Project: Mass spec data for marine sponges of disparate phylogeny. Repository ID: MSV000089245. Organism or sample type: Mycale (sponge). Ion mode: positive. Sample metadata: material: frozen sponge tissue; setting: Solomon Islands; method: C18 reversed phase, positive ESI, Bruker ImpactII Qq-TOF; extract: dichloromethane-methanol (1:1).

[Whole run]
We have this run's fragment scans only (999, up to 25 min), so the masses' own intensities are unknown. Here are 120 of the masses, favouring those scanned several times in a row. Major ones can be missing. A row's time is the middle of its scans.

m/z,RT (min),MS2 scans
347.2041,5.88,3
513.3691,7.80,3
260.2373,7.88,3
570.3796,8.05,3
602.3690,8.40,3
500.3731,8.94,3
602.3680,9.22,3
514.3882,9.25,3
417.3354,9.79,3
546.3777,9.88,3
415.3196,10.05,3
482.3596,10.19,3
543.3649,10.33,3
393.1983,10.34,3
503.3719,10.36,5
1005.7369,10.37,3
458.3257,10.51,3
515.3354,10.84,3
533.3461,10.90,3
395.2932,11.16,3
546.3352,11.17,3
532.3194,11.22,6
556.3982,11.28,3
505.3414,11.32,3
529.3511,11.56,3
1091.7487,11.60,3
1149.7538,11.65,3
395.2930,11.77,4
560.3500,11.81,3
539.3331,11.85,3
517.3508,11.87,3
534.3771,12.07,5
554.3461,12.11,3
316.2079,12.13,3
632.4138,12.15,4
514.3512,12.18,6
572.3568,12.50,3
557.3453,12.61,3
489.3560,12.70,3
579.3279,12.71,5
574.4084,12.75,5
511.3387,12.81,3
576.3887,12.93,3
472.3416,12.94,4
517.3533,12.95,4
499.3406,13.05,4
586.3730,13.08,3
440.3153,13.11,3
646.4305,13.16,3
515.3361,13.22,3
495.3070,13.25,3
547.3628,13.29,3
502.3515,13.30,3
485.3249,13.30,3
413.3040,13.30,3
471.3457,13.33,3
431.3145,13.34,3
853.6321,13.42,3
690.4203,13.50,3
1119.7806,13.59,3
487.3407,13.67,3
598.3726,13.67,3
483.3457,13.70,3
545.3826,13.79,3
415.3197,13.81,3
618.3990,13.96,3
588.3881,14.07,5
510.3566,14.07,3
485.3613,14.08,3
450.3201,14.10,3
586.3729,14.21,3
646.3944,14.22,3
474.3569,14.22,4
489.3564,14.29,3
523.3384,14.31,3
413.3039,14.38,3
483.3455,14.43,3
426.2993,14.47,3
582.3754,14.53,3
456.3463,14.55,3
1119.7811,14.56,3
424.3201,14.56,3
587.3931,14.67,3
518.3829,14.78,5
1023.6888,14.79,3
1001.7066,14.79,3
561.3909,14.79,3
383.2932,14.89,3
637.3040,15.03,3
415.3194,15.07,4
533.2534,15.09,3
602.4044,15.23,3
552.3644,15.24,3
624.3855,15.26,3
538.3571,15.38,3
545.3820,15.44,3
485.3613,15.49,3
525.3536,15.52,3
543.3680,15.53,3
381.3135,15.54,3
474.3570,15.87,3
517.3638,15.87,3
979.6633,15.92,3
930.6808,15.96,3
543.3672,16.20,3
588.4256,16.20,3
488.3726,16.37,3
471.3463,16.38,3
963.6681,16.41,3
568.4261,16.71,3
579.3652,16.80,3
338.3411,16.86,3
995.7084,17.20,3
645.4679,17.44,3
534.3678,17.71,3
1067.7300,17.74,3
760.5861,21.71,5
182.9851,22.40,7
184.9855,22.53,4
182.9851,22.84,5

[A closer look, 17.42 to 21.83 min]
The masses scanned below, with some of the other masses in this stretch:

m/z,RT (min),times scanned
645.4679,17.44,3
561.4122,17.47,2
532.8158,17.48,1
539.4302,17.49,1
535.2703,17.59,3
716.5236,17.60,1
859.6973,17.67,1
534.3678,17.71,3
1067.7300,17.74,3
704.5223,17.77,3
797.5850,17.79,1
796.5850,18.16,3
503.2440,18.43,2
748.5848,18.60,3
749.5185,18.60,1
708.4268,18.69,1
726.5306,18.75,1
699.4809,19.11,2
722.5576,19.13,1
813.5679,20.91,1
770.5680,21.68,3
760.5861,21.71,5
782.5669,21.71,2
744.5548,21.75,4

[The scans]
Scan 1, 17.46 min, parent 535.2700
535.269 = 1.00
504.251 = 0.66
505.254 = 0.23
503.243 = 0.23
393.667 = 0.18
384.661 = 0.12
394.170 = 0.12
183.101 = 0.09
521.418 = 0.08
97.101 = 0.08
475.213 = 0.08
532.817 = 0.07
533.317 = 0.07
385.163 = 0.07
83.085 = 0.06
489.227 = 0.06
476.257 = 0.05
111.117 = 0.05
Likely formula C33H34N4O3 ([M+H]+, ion C33H35N4O3+). Class: Tetrapyrroles and derivatives.
Peak formulas, by exact mass:
83.085 C6H11+
97.101 C7H13+
111.117 C8H15+
183.101 C10H15O3+
385.163 C23H21N4O2+
475.213 C30H27N4O2+
489.227 C31H29N4O2+
503.243 C32H31N4O2+
535.269 C33H35N4O3+ (precursor)
Possible structures for C33H34N4O3 [M+H]+ (probability):
C=Cc1c2[nH]c(c1C)C=C1NC(=C3c4[nH]c(c(C)c4C(=O)C3C(=O)[O+]=C)C=c3[n-]c(c(C)c3CC)=C2)C(C)C1C 0.10
other 0.90

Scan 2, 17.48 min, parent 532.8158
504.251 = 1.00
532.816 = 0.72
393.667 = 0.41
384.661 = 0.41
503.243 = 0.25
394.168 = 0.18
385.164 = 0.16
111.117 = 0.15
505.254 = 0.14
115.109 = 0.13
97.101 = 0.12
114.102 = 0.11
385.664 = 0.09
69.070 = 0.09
Fragments with one fitting formula: 111.117 C8H15+, 97.101 C7H13+, 69.070 C5H9+.

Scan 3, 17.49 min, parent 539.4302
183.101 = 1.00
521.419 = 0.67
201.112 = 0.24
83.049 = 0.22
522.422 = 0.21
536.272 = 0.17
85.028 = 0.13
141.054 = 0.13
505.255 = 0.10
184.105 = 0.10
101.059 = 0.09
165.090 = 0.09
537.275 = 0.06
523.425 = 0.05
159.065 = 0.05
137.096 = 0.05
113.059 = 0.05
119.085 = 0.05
Level 4: C32H58O6 | [M+H]+.
Peak formulas, by exact mass:
83.049 C5H7O+
85.028 C4H5O2+
101.059 C5H9O2+
113.059 C6H9O2+
119.085 C9H11+
137.096 C9H13O+
141.054 C7H9O3+
159.065 C7H11O4+
165.090 C10H13O2+
183.101 C10H15O3+
201.112 C10H17O4+
521.419 C32H57O5+

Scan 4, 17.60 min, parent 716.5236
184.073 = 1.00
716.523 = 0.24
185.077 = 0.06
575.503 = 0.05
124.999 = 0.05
Ion formula C39H75NO8P+; adduct and structure open. Class: Glycerophospholipids.
Peak formulas, by exact mass:
124.999 C2H6O4P+
184.073 C5H15NO4P+
575.503 C37H67O4+
716.523 C39H75NO8P+ (precursor)

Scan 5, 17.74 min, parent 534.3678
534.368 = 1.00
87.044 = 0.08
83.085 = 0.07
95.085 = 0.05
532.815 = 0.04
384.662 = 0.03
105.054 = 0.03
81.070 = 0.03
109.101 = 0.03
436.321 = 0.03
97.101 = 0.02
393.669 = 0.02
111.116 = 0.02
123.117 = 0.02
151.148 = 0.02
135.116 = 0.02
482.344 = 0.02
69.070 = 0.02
Fragments with one fitting formula: 111.116 C8H15+, 109.101 C8H13+, 105.054 C4H9O3+, 97.101 C7H13+, 95.085 C7H11+, 87.044 C4H7O2+, 83.085 C6H11+, 81.070 C6H9+, 69.070 C5H9+.

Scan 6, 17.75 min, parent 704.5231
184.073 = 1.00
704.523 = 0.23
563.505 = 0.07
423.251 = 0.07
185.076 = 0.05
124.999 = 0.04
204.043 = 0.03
Ion formula C38H75NO8P+; adduct and structure open. Class: Glycerophospholipids.
Peak formulas, by exact mass:
184.073 C5H15NO4P+
423.251 C20H40O7P+
563.505 C36H67O4+
704.523 C38H75NO8P+ (precursor)

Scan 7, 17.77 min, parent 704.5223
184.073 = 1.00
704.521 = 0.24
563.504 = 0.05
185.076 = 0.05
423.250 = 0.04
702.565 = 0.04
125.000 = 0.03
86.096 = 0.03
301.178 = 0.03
PC 30:1, C38H74NO8P, [M+H]+; phosphatidylcholine by its class-specific fragments.
Peak formulas, by exact mass:
184.073 C5H15NO4P+
563.504 C36H67O4+
704.521 C38H75NO8P+ (precursor)

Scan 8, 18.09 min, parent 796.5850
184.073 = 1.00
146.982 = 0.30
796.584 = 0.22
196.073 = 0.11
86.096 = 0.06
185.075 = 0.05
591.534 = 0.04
Likely formula C45H82NO8P ([M+H]+, ion C45H83NO8P+). Class: Glycerophospholipids.
Peak formulas, by exact mass:
86.096 C5H12N+
184.073 C5H15NO4P+
196.073 C6H15NO4P+
591.534 C38H71O4+
796.584 C45H83NO8P+ (precursor)

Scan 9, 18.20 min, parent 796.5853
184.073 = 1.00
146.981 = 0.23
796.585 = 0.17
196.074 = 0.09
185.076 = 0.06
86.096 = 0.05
Likely formula C45H82NO8P ([M+H]+, ion C45H83NO8P+). Class: Glycerophospholipids.
Peak formulas, by exact mass:
86.096 C5H12N+
184.073 C5H15NO4P+
796.585 C45H83NO8P+ (precursor)

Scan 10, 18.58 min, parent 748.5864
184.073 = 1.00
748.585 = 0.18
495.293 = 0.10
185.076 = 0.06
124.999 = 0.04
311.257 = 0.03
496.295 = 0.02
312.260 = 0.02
phosphatidylcholine; PC 33:0; C41H82NO8P; [M+H]+. Only the total of carbons and double bonds is known.
Peak formulas, by exact mass:
184.073 C5H15NO4P+
748.585 C41H83NO8P+ (precursor)

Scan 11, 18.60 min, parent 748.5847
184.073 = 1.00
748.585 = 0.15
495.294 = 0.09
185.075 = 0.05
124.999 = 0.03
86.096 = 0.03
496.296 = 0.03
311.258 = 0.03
PC 33:0, C41H82NO8P, [M+H]+; phosphatidylcholine by its class-specific fragments. Only the total of carbons and double bonds is known.
Peak formulas, by exact mass:
184.073 C5H15NO4P+
748.585 C41H83NO8P+ (precursor)

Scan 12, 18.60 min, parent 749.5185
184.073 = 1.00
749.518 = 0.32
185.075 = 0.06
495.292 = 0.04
Tentatively the lipid SM 37:7;O3 (C42H73N2O7P, [M+H]+).
Peak formulas, by exact mass:
184.073 C5H15NO4P+
749.518 C42H74N2O7P+ (precursor)

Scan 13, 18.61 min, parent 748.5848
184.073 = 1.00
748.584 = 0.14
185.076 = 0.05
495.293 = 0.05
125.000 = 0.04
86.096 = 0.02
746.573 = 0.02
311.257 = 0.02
PC 33:0, C41H82NO8P, [M+H]+; phosphatidylcholine by its class-specific fragments.
Peak formulas, by exact mass:
184.073 C5H15NO4P+
748.584 C41H83NO8P+ (precursor)

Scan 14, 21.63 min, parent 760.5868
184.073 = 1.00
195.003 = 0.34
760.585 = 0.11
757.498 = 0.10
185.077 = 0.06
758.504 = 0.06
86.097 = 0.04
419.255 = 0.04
phosphatidylcholine; PC 34:1; C42H82NO8P; [M+H]+.
Peak formulas, by exact mass:
184.073 C5H15NO4P+
760.585 C42H83NO8P+ (precursor)

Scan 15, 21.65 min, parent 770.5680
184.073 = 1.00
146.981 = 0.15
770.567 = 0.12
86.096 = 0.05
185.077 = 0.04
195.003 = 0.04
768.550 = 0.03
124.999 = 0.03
Likely formula C43H80NO8P ([M+H]+, ion C43H81NO8P+). Class: Glycerophospholipids.
Peak formulas, by exact mass:
86.096 C5H12N+
184.073 C5H15NO4P+
770.567 C43H81NO8P+ (precursor)

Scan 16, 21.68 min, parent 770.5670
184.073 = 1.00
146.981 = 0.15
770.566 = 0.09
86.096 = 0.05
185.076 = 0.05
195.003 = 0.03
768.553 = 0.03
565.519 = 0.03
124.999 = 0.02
Likely formula C43H80NO8P ([M+H]+, ion C43H81NO8P+). Class: Glycerophospholipids.
Peak formulas, by exact mass:
86.096 C5H12N+
184.073 C5H15NO4P+
770.566 C43H81NO8P+ (precursor)

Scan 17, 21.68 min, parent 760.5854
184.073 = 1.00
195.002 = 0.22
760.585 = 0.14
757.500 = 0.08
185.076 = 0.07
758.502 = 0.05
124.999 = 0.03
PC 34:1, C42H82NO8P, [M+H]+; phosphatidylcholine by its class-specific fragments. Sum composition; the individual chains are not resolved.
Peak formulas, by exact mass:
184.073 C5H15NO4P+
760.585 C42H83NO8P+ (precursor)

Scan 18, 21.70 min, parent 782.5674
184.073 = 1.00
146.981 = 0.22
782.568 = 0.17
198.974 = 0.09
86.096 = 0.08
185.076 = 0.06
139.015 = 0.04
Comes out with scan 14, and the two masses fit one molecule, C42H82NO8P, as [M+H]+ there and [M+Na]+ here. That would make the ion C42H82NNaO8P+.
Peak formulas, by exact mass:
86.096 C5H12N+
146.981 C2H5NaO4P+
782.568 C42H82NNaO8P+ (precursor)

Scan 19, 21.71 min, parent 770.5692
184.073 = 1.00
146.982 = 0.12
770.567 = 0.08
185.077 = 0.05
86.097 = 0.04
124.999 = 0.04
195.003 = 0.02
Likely formula C43H80NO8P ([M+H]+, ion C43H81NO8P+). Class: Glycerophospholipids.
Peak formulas, by exact mass:
184.073 C5H15NO4P+
770.567 C43H81NO8P+ (precursor)

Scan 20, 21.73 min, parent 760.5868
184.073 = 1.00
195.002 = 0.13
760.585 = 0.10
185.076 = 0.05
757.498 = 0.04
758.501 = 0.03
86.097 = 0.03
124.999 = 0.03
[M+H]+ of PC 34:1, C42H82NO8P (rule-based lipid annotation).
Peak formulas, by exact mass:
184.073 C5H15NO4P+
760.585 C42H83NO8P+ (precursor)

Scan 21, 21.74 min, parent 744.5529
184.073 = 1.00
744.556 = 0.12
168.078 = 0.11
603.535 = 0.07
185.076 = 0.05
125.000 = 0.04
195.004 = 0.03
Ion formula C41H79NO8P+; adduct and structure open. Class: Glycerophospholipids.
Peak formulas, by exact mass:
125.000 C2H6O4P+
168.078 C5H15NO3P+
184.073 C5H15NO4P+
603.535 C39H71O4+
744.556 C41H79NO8P+ (precursor)

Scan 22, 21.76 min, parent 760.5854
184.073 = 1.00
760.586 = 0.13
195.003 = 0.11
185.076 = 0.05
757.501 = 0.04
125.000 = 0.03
Level 3: PC 34:1 | C42H82NO8P | [M+H]+.
Peak formulas, by exact mass:
184.073 C5H15NO4P+
760.586 C42H83NO8P+ (precursor)

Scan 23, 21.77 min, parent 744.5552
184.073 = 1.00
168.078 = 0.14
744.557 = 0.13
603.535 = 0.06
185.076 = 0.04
Ion formula C41H79NO8P+; adduct and structure open. Class: Glycerophospholipids.
Peak formulas, by exact mass:
168.078 C5H15NO3P+
184.073 C5H15NO4P+
603.535 C39H71O4+
744.557 C41H79NO8P+ (precursor)

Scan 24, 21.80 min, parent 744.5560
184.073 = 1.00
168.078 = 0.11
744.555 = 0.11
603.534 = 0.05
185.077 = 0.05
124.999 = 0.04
Ion formula C41H79NO8P+; adduct and structure open. Class: Glycerophospholipids.
Peak formulas, by exact mass:
124.999 C2H6O4P+
168.078 C5H15NO3P+
184.073 C5H15NO4P+
603.534 C39H71O4+
744.555 C41H79NO8P+ (precursor)

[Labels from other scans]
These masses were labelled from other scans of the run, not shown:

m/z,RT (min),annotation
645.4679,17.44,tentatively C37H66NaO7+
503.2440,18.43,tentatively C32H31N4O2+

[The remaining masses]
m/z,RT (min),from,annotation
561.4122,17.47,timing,probably [M+Na]+ of the molecule that gives 539.4302 (C32H58O6)
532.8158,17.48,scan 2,not assigned
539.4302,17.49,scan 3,probably C32H58O6 [M+H]+
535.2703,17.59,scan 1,probably C33H34N4O3 [M+H]+
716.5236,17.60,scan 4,C39H75NO8P+
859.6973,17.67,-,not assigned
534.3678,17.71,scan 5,not assigned
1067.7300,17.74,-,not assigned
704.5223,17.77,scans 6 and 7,"PC 30:1, C38H74NO8P [M+H]+"
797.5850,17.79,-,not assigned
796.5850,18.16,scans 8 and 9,probably C45H82NO8P [M+H]+
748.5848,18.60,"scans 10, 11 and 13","PC 33:0, C41H82NO8P [M+H]+"
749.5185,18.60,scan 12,"tentatively SM 37:7;O3, C42H73N2O7P [M+H]+"
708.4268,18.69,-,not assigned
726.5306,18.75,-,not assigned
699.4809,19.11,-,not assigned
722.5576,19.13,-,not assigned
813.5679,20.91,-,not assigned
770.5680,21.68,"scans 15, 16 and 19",probably C43H80NO8P [M+H]+
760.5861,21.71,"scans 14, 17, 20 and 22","PC 34:1, C42H82NO8P [M+H]+"
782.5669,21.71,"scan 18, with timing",probably [M+Na]+ of the molecule that gives 760.5861 (PC 34:1)
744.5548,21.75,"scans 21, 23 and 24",C41H79NO8P+

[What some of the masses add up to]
- At 17.49 min, 2 masses probably come from one molecule, C32H58O6: 539.4302 [M+H]+ and 561.4122 [M+Na]+.
- At 21.71 min, 2 masses probably come from one molecule, PC 34:1 (C42H82NO8P): 760.5861 [M+H]+ and 782.5669 [M+Na]+.